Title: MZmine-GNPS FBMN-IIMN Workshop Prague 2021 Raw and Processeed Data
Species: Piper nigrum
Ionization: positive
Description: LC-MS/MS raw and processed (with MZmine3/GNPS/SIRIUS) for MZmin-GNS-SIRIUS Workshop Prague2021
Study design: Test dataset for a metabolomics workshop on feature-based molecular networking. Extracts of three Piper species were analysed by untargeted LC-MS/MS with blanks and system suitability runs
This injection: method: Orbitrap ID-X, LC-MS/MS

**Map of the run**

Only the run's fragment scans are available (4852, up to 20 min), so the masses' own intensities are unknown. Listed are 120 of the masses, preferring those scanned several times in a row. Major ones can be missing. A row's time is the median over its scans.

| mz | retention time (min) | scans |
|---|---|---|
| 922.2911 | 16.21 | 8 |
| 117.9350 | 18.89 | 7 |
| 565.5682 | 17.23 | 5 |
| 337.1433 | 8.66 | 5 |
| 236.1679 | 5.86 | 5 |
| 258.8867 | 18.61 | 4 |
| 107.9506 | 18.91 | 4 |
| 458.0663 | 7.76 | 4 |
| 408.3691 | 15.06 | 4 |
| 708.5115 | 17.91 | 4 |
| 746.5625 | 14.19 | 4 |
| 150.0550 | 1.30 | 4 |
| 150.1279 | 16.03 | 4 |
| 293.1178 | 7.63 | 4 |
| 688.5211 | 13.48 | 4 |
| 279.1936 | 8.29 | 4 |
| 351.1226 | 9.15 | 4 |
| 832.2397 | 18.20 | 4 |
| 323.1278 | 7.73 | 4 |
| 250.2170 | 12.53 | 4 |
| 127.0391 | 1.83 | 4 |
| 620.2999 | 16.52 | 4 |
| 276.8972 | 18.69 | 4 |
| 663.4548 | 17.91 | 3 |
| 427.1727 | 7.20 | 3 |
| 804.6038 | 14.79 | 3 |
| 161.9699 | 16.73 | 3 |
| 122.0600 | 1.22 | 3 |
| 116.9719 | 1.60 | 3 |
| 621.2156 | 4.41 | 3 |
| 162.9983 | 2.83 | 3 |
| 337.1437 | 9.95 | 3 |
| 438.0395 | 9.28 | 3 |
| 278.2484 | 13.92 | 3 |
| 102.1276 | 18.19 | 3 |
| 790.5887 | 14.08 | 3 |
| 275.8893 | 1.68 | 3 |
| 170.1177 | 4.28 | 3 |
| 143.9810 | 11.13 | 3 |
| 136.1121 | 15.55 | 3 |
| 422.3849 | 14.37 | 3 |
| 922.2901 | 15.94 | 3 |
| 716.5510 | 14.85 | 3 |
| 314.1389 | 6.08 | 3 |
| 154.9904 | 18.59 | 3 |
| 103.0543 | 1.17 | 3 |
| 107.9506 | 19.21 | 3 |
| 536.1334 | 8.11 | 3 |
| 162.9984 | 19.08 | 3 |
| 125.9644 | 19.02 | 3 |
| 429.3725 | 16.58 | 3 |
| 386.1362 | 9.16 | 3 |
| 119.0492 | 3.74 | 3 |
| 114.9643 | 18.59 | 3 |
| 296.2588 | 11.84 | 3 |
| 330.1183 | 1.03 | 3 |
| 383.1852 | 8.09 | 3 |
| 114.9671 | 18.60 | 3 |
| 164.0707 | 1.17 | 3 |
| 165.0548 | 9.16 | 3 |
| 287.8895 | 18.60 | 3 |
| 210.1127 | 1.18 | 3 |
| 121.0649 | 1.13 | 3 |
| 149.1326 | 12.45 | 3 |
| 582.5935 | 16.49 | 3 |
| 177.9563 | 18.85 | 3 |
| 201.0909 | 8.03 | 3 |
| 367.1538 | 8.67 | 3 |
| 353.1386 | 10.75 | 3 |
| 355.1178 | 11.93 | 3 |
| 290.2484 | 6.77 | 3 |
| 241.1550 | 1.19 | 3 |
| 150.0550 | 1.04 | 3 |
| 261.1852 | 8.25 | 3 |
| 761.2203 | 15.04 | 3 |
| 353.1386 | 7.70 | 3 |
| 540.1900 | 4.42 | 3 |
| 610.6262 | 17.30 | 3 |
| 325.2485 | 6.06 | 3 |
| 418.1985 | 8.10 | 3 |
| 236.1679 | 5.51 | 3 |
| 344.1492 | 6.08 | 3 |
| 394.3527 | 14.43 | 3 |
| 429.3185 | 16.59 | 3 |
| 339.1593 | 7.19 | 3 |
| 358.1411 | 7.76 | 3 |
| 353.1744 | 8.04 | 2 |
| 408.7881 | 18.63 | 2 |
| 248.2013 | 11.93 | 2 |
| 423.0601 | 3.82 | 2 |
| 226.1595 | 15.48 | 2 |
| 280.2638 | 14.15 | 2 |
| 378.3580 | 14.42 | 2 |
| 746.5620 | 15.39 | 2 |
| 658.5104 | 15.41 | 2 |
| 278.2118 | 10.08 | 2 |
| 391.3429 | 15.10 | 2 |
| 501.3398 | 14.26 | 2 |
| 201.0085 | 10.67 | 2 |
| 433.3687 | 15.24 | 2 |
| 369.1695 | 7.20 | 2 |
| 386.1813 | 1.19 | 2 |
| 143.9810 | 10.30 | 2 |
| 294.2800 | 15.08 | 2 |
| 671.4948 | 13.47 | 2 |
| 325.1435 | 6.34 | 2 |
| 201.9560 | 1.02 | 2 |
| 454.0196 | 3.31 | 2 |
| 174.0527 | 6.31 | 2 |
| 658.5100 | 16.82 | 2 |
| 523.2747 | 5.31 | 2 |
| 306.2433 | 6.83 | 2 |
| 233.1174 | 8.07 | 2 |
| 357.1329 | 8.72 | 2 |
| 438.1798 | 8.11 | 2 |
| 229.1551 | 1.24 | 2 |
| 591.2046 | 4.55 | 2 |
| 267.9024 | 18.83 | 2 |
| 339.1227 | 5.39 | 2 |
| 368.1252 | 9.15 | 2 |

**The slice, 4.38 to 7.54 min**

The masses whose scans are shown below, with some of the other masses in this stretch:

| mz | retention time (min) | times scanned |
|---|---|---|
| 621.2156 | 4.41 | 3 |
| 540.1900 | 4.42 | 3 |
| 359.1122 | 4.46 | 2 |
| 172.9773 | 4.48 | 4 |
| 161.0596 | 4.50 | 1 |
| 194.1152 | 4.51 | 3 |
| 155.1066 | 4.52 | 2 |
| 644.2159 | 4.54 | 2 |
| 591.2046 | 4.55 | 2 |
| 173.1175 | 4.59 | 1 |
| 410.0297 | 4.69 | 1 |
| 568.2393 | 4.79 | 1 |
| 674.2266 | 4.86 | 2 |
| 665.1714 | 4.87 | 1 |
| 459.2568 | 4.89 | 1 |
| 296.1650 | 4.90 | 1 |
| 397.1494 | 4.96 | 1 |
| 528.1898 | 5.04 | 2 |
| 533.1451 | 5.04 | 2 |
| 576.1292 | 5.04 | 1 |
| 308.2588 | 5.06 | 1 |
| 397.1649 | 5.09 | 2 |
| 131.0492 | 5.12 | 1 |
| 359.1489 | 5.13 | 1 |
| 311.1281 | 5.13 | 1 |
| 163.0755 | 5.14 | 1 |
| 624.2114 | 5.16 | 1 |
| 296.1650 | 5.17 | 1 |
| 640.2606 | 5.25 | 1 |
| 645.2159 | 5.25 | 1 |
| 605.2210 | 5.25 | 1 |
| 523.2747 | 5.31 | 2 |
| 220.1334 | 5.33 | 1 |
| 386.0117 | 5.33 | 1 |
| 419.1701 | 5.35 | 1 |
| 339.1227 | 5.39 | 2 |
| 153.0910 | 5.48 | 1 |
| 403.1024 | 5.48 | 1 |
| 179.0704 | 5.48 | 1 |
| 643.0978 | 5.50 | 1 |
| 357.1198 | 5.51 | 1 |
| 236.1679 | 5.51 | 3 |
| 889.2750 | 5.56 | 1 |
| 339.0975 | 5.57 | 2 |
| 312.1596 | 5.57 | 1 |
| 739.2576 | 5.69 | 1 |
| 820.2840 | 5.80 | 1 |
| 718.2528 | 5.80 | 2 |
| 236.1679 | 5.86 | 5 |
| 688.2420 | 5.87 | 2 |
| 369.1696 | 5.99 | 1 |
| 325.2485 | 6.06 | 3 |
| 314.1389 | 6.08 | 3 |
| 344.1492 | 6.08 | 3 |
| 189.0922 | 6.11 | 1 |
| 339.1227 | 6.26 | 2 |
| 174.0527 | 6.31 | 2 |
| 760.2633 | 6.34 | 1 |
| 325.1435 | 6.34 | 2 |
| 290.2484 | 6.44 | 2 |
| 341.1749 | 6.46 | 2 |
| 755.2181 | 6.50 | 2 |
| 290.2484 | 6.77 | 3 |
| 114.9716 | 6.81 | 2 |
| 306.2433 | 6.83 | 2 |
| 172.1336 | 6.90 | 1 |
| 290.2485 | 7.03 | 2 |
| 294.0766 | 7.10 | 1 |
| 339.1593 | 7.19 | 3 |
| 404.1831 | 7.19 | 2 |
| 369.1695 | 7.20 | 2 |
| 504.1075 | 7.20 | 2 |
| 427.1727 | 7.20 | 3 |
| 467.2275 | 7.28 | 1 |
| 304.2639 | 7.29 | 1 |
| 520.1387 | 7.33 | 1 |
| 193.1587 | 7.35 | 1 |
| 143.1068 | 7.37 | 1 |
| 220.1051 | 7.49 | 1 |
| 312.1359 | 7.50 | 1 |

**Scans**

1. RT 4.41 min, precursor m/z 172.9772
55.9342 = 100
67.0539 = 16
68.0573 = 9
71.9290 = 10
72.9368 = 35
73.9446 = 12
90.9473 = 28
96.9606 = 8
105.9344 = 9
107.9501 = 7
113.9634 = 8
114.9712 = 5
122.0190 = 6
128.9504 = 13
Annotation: Likely inorganic or metal-containing ion.

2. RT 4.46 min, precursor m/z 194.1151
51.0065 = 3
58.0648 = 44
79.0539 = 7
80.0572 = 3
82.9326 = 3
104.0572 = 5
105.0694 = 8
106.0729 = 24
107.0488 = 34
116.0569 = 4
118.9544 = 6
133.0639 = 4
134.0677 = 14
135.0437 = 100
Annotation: Ion formula C9H17NNaO2+; adduct and structure open. This ion alone may not settle the call. Much of the strong signal is not assigned to this ion.

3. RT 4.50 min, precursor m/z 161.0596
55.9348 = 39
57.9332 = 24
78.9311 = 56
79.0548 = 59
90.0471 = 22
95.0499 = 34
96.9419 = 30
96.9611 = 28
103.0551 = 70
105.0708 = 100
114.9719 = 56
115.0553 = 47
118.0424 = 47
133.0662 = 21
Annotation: Ion formula C10H9O2+; adduct and structure open. This scan alone may not settle the call.

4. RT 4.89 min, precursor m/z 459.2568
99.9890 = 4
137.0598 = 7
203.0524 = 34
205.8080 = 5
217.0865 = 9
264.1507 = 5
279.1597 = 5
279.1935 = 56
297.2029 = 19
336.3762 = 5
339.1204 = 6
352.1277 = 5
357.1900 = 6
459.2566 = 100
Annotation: C21H40NaO9+; most likely C21H40O9 as [M+Na]+. No structure assigned.

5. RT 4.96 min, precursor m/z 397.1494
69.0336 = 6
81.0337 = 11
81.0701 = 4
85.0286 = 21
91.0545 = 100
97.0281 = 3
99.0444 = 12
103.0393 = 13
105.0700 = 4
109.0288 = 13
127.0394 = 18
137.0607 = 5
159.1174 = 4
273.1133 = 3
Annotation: Ion formula C19H25O9+; adduct and structure open.
Peaks:
- 69.0336 = C4H5O+
- 81.0337 = C5H5O+
- 85.0286 = C4H5O2+
- 91.0545 = C7H7+
- 99.0444 = C5H7O2+
- 103.0393 = C4H7O3+
- 105.0700 = C8H9+
- 109.0288 = C6H5O2+
- 127.0394 = C6H7O3+

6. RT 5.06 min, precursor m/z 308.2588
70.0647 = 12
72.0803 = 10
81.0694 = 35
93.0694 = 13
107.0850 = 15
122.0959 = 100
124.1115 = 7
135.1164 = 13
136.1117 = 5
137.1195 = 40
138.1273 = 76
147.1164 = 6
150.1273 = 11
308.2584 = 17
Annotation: Ion formula C19H34NO2+; adduct and structure open.
Peaks:
- 70.0647 = C4H8N+
- 72.0803 = C4H10N+
- 81.0694 = C6H9+
- 93.0694 = C7H9+
- 107.0850 = C8H11+
- 122.0959 = C8H12N+
- 124.1115 = C8H14N+
- 135.1164 = C10H15+
- 136.1117 = C9H14N+
- 138.1273 = C9H16N+
- 147.1164 = C11H15+
- 150.1273 = C10H16N+
- 308.2584 = precursor

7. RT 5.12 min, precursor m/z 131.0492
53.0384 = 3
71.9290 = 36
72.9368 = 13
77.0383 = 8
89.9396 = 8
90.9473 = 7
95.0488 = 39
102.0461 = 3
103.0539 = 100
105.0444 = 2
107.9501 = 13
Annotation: Ion formula C9H7O+; adduct and structure open.

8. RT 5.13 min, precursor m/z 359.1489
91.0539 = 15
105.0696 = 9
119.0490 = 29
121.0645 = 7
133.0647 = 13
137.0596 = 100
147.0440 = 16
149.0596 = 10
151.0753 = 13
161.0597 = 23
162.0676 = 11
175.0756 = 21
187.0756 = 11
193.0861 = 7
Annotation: Ion formula C20H23O6+; adduct and structure open.
Peaks:
- 91.0539 = C7H7+
- 105.0696 = C8H9+
- 119.0490 = C8H7O+
- 121.0645 = C8H9O+
- 133.0647 = C9H9O+
- 137.0596 = C8H9O2+
- 147.0440 = C9H7O2+
- 149.0596 = C9H9O2+
- 151.0753 = C9H11O2+
- 161.0597 = C10H9O2+
- 162.0676 = C10H10O2+•
- 175.0756 = C11H11O2+
- 187.0756 = C12H11O2+
- 193.0861 = C11H13O3+

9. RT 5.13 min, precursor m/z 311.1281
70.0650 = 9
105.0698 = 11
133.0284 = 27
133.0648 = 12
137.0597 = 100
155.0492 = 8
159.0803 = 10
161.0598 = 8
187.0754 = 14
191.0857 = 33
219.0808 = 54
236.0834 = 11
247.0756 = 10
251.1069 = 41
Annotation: Ion formula C19H19O4+; adduct and structure open.
Peaks:
- 105.0698 = C8H9+
- 133.0284 = C8H5O2+
- 133.0648 = C9H9O+
- 137.0597 = C8H9O2+
- 155.0492 = C11H7O+
- 159.0803 = C11H11O+
- 161.0598 = C10H9O2+
- 187.0754 = C12H11O2+
- 191.0857 = C15H11+
- 219.0808 = C16H11O+
- 236.0834 = C16H12O2+•
- 247.0756 = C17H11O2+
- 251.1069 = C17H15O2+

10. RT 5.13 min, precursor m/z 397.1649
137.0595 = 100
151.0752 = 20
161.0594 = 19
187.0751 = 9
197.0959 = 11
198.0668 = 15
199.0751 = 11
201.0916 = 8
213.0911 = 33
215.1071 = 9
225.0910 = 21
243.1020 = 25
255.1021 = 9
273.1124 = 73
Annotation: Ion formula C23H25O6+; adduct and structure open.
Peaks:
- 137.0595 = C8H9O2+
- 151.0752 = C9H11O2+
- 161.0594 = C10H9O2+
- 187.0751 = C12H11O2+
- 197.0959 = C14H13O+
- 198.0668 = C13H10O2+•
- 199.0751 = C13H11O2+
- 213.0911 = C14H13O2+
- 225.0910 = C15H13O2+
- 273.1124 = C16H17O4+

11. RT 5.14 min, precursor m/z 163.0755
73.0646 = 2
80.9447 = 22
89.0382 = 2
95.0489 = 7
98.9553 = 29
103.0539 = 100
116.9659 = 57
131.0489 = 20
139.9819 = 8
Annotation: Ion formula C10H11O2+; adduct and structure open.
Peaks:
- 95.0489 = C6H7O+
- 103.0539 = C8H7+
- 131.0489 = C9H7O+

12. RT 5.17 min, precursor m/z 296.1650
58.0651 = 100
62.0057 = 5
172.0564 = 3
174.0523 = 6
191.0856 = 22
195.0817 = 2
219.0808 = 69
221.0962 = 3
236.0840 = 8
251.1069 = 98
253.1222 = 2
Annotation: C19H22NO2+; most likely C19H22NO2 as [M]+. No structure assigned. Class: Aporphines.
Ranked candidates for C19H22NO2 [M]+:
- 14% COc1ccc2c(c1O)-c1cccc3c1C(C2)[N+](C)(C)CC3
- 12% COc1cc2c3c(c1O)-c1ccccc1CC3[N+](C)(C)CC2 (in silico)
- 8% Annonamine, COc1c(O)cc2c3c1-c1ccccc1CC3[N+](C)(C)CC2
- 66% none of these
Peaks:
- 58.0651 = C3H8N+
- 191.0856 = C15H11+
- 219.0808 = C16H11O+
- 251.1069 = C17H15O2+

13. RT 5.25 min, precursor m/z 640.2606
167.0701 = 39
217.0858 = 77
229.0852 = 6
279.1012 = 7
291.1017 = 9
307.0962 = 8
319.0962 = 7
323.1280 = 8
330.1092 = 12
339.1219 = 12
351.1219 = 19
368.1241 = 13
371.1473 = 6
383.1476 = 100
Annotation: C30H42NO14+; most likely C30H38O14 as [M+NH4]+. No structure assigned.
Ranked candidates for C30H38O14 [M+NH4]+:
- 12% COc1cc(C2OCC3C(c4cc(OC)c(OC5OC(COC(C)=O)C(O)C(O)C5O)c(OC)c4)OCC23)cc(OC)c1O
- 88% none of these
Peaks:
- 167.0701 = C9H11O3+
- 217.0858 = C13H13O3+
- 229.0852 = C14H13O3+
- 279.1012 = C18H15O3+
- 291.1017 = C19H15O3+
- 307.0962 = C19H15O4+
- 319.0962 = C20H15O4+
- 323.1280 = C20H19O4+
- 330.1092 = C18H18O6+•
- 339.1219 = C20H19O5+
- 351.1219 = C21H19O5+
- 368.1241 = C21H20O6+•
- 371.1473 = C21H23O6+
- 383.1476 = C22H23O6+

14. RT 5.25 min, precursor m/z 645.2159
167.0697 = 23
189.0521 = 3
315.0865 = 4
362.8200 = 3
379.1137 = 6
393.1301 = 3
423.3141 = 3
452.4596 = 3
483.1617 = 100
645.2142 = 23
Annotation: Appears at about the same time as scan 13, and the two masses fit one molecule, C30H38O14, as [M+NH4]+ there and [M+Na]+ here. The ion is then C30H38NaO14+.
Peaks:
- 167.0697 = C9H11O3+
- 315.0865 = C17H15O6+
- 379.1137 = C20H20NaO6+
- 483.1617 = C24H28NaO9+
- 645.2142 = precursor

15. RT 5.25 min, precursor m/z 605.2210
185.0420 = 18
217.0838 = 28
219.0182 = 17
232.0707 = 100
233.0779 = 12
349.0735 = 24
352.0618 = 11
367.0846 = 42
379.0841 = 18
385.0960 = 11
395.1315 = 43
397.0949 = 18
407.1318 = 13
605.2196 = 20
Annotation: C28H38NaO13+; most likely C28H38O13 as [M+Na]+. No structure assigned.
Peaks:
- 185.0420 = C6H10NaO5+
- 217.0838 = C11H14NaO3+
- 232.0707 = C11H13NaO4+•
- 233.0779 = C11H14NaO4+
- 349.0735 = C11H18NaO11+
- 352.0618 = C12H16O12+•
- 379.0841 = C12H20NaO12+
- 385.0960 = C13H21O13+
- 407.1318 = C20H23O9+
- 605.2196 = precursor

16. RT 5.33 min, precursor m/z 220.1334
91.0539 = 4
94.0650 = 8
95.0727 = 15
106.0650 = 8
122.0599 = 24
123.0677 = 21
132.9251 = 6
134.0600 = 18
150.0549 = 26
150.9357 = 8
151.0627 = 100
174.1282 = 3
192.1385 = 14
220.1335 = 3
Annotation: C13H18NO2+; most likely C13H17NO2 as [M+H]+. No structure assigned.
Peaks:
- 94.0650 = C6H8N+
- 106.0650 = C7H8N+
- 122.0599 = C7H8NO+
- 123.0677 = C7H9NO+•
- 134.0600 = C8H8NO+
- 150.0549 = C8H8NO2+
- 151.0627 = C8H9NO2+•
- 192.1385 = C12H18NO+
- 220.1335 = precursor

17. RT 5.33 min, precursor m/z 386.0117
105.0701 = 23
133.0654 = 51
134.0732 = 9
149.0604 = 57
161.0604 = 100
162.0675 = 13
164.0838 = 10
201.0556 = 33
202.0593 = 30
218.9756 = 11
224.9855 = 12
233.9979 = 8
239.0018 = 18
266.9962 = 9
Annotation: Best ion formula, uncertain: C17H15Cl3NO3+.
Peaks:
- 105.0701 = C8H9+
- 133.0654 = C9H9O+
- 218.9756 = C12H5Cl2+
- 224.9855 = C11H7Cl2O+
- 239.0018 = C12H9Cl2O+
- 266.9962 = C13H9Cl2O2+

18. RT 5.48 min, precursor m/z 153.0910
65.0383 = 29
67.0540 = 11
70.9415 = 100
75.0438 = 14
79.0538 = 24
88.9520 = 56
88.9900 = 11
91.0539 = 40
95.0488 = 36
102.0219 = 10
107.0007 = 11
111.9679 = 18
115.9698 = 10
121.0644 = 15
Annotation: Ion formula C9H13O2+; adduct and structure open. Much of the strong signal is not assigned to this ion.

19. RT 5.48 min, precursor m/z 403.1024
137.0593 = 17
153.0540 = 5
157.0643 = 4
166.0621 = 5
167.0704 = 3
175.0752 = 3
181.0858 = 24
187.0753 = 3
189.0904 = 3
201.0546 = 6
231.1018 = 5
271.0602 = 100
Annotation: C20H19O9+; most likely C20H18O9 as [M+H]+. No structure assigned.
Ranked candidates:
- 43% Frangulin B, Cc1cc(O)c2c(c1)C(=O)c1cc(OC3OCC(O)(CO)C3O)cc(O)c1C2=O as [M+H]+
- 4% Taccalin, Oc1ccc(-c2[o+]c3cc(O)cc(O)c3cc2OC2OCC(O)C(O)C2O)cc1 as [M]+
- 4% OCC1OC(Oc2cc3c(O)cc(O)cc3[o+]c2-c2ccc(O)cc2)C(O)C1O as [M]+
- 49% none of these
Peaks:
- 137.0593 = C8H9O2+
- 153.0540 = C8H9O3+
- 181.0858 = C10H13O3+
- 201.0546 = C12H9O3+
- 231.1018 = C14H15O3+
- 271.0602 = C15H11O5+

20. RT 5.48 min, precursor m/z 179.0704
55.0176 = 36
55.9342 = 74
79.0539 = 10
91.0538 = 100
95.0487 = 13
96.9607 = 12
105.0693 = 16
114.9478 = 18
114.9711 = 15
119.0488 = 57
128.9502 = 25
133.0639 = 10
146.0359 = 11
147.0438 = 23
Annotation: Ion formula C10H11O3+; adduct and structure open. May be an in-source fragment.
Peaks:
- 55.0176 = C3H3O+
- 79.0539 = C6H7+
- 91.0538 = C7H7+
- 95.0487 = C6H7O+
- 105.0693 = C8H9+
- 119.0488 = C8H7O+
- 133.0639 = C9H9O+
- 146.0359 = C9H6O2+•
- 147.0438 = C9H7O2+

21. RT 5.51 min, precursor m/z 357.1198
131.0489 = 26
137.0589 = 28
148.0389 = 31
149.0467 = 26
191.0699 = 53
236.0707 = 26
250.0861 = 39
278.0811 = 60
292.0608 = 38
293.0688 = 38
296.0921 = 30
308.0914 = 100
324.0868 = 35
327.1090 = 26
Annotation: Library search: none. Formula: undetermined. Precursor loses CH2O to 327.1090.

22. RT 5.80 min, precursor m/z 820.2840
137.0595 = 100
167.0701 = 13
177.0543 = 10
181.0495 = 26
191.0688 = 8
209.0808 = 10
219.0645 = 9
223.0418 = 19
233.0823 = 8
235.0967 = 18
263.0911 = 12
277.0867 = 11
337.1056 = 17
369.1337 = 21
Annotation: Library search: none. Formula: undetermined. Low-mass fragments fit 167.0701 C9H11O3+, 137.0595 C8H9O2+.

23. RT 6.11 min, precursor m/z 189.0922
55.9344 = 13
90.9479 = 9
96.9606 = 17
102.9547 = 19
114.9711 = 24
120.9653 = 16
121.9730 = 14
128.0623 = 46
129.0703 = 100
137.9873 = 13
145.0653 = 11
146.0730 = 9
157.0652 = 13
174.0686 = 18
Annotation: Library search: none. Formula: undetermined. Precursor loses CH4O to 157.0652, C2H4O2 to 129.0703.

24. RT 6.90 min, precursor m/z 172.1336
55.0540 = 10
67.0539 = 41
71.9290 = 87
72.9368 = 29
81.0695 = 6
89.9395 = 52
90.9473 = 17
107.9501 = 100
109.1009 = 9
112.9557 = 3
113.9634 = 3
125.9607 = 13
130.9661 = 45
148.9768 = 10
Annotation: Ion formula C9H18NO2+; adduct and structure open. This scan alone may not settle the call. Much of the strong signal is not assigned to this ion.

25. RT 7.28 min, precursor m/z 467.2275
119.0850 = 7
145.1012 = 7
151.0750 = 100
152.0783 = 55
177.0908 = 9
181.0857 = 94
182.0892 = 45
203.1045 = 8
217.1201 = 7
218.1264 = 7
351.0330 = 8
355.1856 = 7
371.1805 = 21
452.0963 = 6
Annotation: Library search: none. Formula: undetermined. Low-mass fragments fit 145.1012 C11H13+, 119.0850 C9H11+.

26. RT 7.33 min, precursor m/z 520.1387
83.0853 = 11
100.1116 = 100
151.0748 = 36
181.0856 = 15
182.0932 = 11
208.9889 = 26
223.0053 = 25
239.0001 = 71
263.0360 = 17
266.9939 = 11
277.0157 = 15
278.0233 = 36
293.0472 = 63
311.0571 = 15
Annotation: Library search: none. Formula candidates: C23H26N3O9S+ 0.21. Low-mass fragments fit 100.1116 C6H14N+, 83.0853 C6H11+.

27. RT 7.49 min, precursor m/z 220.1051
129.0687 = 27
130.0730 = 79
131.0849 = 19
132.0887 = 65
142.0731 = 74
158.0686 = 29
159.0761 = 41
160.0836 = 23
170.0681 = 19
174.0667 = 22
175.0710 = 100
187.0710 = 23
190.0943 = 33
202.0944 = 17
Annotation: Ion formula C13H15O3+; adduct and structure open. The selected precursor is its M+1 isotope peak.

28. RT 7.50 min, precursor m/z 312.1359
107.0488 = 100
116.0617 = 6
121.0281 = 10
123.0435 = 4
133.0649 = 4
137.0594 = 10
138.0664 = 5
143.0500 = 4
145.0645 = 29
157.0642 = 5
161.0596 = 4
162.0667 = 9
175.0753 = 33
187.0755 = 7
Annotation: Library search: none. Formula candidates: C15H23NO4P+ 0.58. Under C15H23NO4P+: assigned product ions: 157.0642 C11H9O+, 145.0645 C10H9O+, 133.0649 C9H9O+, 107.0488 C7H7O+.

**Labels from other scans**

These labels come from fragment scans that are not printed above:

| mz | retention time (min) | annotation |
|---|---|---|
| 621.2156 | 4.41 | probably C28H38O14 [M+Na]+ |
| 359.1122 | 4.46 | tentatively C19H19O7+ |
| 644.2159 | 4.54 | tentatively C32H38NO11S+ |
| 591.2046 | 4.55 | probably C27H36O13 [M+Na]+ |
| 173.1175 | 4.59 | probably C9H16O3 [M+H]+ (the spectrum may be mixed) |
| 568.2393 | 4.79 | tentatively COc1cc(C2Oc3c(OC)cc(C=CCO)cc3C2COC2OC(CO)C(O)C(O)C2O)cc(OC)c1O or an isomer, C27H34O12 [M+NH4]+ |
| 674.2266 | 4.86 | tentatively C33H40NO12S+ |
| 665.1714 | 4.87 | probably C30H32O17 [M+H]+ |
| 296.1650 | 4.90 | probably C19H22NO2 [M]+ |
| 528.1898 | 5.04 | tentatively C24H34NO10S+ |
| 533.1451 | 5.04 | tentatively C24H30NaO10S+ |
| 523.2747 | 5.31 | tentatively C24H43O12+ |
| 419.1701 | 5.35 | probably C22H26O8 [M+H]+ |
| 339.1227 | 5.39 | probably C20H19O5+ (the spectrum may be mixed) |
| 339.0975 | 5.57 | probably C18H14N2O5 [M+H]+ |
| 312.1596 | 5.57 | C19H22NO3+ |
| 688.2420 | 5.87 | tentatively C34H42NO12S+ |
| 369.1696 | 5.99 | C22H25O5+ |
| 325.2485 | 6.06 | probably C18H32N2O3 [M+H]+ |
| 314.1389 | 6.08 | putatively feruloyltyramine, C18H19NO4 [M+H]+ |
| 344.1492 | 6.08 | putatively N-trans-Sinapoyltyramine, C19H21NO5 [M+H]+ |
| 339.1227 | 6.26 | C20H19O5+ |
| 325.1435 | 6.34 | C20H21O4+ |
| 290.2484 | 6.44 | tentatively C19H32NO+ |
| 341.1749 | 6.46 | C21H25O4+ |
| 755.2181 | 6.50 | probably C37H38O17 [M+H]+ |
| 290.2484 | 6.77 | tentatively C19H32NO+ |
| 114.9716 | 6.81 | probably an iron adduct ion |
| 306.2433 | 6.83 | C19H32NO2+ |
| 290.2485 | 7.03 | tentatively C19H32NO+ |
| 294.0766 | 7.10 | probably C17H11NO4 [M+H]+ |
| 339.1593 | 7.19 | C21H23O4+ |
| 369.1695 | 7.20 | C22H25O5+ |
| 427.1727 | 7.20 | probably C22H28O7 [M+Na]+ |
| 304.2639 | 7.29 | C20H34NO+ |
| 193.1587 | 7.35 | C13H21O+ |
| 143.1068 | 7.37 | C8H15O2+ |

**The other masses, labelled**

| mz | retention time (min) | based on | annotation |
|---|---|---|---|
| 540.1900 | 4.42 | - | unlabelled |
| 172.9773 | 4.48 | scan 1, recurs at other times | probably an inorganic or metal-containing ion (perhaps background, or a peak's tail) |
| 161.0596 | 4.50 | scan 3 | probably C10H9O2+ |
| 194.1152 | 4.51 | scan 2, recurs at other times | probably C9H17NNaO2+ (the spectrum may be mixed) (perhaps background, or a peak's tail) |
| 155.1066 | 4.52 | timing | probably [M+H-H2O]+ of the molecule that gives 173.1175 (C9H16O3) |
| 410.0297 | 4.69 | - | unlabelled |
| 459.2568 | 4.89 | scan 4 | probably C21H40O9 [M+Na]+ |
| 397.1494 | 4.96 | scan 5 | C19H25O9+ |
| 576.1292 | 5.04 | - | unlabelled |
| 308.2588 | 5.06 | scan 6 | C19H34NO2+ |
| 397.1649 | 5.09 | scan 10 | C23H25O6+ |
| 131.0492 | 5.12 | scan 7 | probably C9H7O+ |
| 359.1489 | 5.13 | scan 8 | C20H23O6+ |
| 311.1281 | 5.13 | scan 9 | C19H19O4+ |
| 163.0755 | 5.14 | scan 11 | C10H11O2+ |
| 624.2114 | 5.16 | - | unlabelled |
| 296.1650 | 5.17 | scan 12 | probably C19H22NO2 [M]+ |
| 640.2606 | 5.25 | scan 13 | probably C30H38O14 [M+NH4]+ |
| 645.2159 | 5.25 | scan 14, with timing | probably [M+Na]+ of the molecule that gives 640.2606 (C30H38O14) |
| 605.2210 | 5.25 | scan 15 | probably C28H38O13 [M+Na]+ |
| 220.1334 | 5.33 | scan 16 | probably C13H17NO2 [M+H]+ |
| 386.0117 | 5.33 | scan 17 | tentatively C17H15Cl3NO3+ |
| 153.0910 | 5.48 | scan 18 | probably C9H13O2+ (the spectrum may be mixed) |
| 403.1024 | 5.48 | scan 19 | probably C20H18O9 [M+H]+ |
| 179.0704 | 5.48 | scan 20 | C10H11O3+ |
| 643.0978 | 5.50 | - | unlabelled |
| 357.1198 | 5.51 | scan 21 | unlabelled |
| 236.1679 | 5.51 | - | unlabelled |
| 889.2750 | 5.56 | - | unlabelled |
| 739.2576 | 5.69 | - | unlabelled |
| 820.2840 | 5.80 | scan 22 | unlabelled |
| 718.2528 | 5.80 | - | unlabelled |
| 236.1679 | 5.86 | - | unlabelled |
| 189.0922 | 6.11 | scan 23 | unlabelled |
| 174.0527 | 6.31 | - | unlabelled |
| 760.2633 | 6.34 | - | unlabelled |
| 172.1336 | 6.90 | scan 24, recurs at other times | probably C9H18NO2+ (the spectrum may be mixed) (perhaps background, or a peak's tail) |
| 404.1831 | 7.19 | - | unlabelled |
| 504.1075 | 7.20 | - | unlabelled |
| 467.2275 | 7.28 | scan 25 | unlabelled |
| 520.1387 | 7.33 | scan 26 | unlabelled |
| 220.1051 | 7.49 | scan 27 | perhaps an isotope peak of C13H15O3+ |
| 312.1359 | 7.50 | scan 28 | unlabelled |

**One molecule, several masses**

- At 4.59 min, 2 masses probably come from one molecule, C9H16O3: 173.1175 [M+H]+ and 155.1066 [M+H-H2O]+.
- At 5.25 min, 2 masses probably come from one molecule, C30H38O14: 640.2606 [M+NH4]+ and 645.2159 [M+Na]+.